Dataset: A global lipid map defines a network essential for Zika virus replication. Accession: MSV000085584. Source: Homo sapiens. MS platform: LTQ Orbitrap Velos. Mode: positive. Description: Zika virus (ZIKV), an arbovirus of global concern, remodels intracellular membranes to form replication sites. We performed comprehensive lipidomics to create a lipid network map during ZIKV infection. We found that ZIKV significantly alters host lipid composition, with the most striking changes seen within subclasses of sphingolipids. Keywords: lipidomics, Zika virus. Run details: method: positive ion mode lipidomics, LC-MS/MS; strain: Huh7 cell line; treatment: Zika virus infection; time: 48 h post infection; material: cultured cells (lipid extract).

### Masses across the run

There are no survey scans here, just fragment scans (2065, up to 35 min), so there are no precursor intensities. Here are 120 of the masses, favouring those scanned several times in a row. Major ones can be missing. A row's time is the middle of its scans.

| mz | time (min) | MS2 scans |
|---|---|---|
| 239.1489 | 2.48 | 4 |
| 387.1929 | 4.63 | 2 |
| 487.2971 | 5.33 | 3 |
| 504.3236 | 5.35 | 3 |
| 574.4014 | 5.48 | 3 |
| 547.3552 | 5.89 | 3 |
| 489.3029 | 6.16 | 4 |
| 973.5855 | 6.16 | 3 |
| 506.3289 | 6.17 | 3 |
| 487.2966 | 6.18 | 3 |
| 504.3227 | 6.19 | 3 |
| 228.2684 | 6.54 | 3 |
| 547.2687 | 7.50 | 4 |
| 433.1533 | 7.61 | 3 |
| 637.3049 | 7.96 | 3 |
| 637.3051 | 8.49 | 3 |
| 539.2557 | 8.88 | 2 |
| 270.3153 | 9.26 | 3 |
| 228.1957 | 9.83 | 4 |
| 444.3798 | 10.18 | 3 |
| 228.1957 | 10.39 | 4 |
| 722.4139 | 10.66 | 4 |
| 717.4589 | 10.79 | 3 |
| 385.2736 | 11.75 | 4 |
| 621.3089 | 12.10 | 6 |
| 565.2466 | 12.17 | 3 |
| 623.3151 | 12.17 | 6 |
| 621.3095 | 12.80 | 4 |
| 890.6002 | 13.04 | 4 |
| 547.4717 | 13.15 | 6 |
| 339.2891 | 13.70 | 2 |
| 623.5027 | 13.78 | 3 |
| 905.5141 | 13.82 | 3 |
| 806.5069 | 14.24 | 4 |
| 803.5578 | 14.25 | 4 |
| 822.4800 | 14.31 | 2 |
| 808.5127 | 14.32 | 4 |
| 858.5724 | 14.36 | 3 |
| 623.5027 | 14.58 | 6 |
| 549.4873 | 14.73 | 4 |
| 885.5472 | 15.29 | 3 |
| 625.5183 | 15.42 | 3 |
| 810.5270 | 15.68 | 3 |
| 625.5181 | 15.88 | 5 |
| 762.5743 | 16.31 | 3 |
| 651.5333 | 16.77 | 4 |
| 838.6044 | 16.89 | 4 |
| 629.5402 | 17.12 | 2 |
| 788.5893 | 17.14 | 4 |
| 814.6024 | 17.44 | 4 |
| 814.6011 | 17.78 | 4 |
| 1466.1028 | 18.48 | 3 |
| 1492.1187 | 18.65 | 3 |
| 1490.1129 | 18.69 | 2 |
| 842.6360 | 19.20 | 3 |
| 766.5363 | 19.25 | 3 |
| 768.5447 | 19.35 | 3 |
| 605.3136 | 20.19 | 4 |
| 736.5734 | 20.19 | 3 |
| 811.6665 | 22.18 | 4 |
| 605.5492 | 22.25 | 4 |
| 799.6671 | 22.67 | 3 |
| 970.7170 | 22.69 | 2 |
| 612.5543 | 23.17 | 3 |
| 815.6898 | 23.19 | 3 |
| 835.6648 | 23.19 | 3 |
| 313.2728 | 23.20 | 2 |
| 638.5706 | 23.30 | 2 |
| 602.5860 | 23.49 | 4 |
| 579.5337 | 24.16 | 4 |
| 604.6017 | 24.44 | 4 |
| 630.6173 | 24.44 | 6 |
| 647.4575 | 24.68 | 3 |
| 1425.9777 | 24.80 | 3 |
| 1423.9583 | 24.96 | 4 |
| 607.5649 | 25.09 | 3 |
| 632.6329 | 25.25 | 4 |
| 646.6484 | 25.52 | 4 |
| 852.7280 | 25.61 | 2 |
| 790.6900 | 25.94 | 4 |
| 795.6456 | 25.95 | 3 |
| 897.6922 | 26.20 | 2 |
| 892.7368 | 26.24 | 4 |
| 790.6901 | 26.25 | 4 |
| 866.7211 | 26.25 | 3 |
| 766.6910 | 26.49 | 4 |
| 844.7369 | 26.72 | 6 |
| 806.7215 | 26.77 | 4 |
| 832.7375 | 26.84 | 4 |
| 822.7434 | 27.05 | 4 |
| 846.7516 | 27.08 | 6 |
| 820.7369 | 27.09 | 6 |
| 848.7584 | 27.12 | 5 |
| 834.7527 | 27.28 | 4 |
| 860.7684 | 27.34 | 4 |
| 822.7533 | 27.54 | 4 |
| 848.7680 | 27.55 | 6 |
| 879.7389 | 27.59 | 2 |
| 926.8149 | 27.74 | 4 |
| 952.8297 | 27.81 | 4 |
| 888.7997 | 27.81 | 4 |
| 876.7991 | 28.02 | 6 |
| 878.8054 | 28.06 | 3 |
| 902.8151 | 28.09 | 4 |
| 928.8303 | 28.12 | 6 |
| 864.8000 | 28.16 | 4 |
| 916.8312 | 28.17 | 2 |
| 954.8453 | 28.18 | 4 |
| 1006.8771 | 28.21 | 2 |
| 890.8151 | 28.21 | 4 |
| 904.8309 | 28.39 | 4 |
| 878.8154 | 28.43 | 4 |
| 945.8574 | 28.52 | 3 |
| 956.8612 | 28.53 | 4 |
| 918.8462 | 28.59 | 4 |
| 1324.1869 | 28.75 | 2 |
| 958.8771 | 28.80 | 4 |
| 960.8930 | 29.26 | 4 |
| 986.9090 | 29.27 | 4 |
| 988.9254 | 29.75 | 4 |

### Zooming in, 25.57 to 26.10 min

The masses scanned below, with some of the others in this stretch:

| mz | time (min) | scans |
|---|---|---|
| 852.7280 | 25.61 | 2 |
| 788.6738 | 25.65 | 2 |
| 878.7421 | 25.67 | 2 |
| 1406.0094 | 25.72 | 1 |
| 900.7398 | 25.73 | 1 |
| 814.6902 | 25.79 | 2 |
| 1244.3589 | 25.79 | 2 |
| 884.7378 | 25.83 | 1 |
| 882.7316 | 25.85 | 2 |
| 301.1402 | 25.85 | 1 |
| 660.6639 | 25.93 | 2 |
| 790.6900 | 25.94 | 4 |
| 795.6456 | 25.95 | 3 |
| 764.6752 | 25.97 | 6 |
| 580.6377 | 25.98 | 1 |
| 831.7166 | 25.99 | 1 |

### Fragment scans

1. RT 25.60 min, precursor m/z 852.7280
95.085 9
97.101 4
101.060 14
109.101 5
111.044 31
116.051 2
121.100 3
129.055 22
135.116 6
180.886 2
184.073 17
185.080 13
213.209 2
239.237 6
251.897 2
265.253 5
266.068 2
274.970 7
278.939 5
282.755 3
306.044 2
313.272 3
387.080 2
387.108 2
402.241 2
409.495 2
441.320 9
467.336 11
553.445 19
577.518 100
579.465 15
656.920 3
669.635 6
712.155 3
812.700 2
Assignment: Ion formula probably C51H98NO8+.
Peak assignments: 95.085 C7H11+; 101.060 C5H9O2+; 109.101 C8H13+; 111.044 C6H7O2+; 129.055 C6H9O3+; 135.116 C10H15+; 185.080 C9H13O4+; 239.237 C16H31O+; 265.253 C18H33O+; 441.320 C25H45O6+; 467.336 C27H47O6+; 553.445 C33H61O6+; 577.518 C37H69O4+

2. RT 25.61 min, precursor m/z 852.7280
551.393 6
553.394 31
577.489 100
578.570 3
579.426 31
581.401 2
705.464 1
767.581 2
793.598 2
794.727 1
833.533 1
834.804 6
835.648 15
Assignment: Composition C51H98NO8+; not identified further. Confidence 0.97. Likely class: Glycerolipids. A better scan would help confirm this.

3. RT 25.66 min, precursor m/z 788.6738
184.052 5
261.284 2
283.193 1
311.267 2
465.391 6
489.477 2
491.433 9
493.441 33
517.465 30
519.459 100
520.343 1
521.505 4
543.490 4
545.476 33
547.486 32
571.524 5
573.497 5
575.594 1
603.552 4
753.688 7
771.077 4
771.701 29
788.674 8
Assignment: Ion formula probably C49H90NO6+.

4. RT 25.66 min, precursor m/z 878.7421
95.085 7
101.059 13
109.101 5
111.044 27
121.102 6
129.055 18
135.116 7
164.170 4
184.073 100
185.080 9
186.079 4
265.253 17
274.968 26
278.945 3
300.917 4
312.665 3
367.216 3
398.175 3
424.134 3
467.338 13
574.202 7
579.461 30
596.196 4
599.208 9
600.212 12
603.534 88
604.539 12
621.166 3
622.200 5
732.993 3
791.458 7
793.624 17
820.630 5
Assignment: Low-mass fragments fit 135.116 C10H15+, 129.055 C6H9O3+, 121.102 C9H13+, 111.044 C6H7O2+, 109.101 C8H13+, 95.085 C7H11+. No formula scored well. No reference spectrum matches.

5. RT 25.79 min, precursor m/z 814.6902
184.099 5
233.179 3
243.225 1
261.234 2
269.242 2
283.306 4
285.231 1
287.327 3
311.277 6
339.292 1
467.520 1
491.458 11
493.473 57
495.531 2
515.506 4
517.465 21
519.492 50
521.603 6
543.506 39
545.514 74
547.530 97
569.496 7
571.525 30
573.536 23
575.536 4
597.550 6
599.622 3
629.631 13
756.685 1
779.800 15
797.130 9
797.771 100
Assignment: Ion formula probably C51H92NO6+.

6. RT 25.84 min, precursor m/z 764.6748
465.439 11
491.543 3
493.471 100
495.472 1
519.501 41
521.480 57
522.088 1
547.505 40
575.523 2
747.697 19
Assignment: Composition C47H90NO6+; not identified further. A better scan would help confirm this.

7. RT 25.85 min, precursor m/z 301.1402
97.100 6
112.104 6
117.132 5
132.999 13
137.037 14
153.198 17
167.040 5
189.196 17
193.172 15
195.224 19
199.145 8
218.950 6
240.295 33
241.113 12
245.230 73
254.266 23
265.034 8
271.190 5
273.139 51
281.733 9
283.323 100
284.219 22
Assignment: Ion formula probably C16H22NaO4+. A better scan would help confirm this.

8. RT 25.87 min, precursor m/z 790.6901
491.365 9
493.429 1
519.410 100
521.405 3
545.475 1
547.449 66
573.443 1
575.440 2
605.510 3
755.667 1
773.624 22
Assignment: Composition C49H92NO6+; not identified further. A better scan would help confirm this. Much of the strong signal is not assigned to this ion.

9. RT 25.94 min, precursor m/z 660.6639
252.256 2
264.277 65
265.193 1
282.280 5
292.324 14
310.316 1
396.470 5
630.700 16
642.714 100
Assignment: Ion formula probably C44H86NO2+. A better scan would help confirm this. Much of the strong signal is not assigned to this ion.

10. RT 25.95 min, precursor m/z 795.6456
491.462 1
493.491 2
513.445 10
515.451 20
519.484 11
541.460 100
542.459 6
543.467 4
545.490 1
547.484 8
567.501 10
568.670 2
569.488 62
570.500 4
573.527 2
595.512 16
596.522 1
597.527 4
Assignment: Likely formula C49H88O6 ([M+Na]+, ion C49H88NaO6+). Confidence 0.86. Likely class: Glycerolipids. A better scan would help confirm this.
Peak assignments: 547.484 C37H64NaO+; 569.488 C36H66NaO3+

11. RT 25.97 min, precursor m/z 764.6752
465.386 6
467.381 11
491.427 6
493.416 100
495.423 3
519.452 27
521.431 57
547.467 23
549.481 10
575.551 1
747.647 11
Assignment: Composition C47H90NO6+; not identified further.

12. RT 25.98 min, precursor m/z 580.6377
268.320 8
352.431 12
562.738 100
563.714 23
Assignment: Likely inorganic or metal-containing ion. Confidence 0.80.

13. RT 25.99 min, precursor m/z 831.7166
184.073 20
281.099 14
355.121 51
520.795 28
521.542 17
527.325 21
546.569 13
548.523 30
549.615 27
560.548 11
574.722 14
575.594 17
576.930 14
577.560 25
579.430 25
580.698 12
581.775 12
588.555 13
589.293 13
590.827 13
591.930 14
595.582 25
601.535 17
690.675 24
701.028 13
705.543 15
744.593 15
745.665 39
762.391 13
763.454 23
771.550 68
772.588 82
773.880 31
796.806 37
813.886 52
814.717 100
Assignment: Ion formula probably C51H95N2O6+. This ion alone may not settle the call.

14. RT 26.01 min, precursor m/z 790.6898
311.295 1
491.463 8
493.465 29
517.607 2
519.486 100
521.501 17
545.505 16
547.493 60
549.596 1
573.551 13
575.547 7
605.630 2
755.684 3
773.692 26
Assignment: Appears at about the same time as scan 10, and together they fit one molecule, C49H88O6, as [M+Na]+ there and [M+NH4]+ here. That would make the ion C49H92NO6+.

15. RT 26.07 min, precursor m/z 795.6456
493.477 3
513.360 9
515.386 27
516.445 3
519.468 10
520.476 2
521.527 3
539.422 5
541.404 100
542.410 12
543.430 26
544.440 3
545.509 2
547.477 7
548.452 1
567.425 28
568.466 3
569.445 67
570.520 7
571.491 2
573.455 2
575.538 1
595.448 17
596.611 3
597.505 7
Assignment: Ion formula probably C49H88NaO6+. A better scan would help confirm this. Much of the strong signal is not assigned to this ion.

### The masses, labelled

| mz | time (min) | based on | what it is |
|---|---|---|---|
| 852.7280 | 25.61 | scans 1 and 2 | tentatively C51H98NO8+ |
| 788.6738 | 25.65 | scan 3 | tentatively C49H90NO6+ |
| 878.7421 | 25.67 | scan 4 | unknown |
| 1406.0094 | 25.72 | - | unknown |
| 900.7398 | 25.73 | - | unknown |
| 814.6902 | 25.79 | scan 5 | tentatively C51H92NO6+ |
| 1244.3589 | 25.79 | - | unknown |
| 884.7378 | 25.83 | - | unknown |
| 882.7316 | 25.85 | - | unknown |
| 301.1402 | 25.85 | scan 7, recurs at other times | tentatively C16H22NaO4+ (perhaps background, or a peak's tail) |
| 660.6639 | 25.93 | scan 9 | tentatively C44H86NO2+ (the spectrum may be mixed) |
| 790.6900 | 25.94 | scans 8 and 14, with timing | probably [M+NH4]+ of the molecule that gives 795.6456 (C49H88O6) |
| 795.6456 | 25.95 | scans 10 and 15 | probably C49H88O6 [M+Na]+ |
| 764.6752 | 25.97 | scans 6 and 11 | probably C47H90NO6+ |
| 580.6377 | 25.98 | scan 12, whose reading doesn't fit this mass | unknown |
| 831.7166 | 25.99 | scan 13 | tentatively C51H95N2O6+ |

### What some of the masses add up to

- At 25.95 min, 2 masses probably come from one molecule, C49H88O6: 795.6456 [M+Na]+ and 790.6900 [M+NH4]+.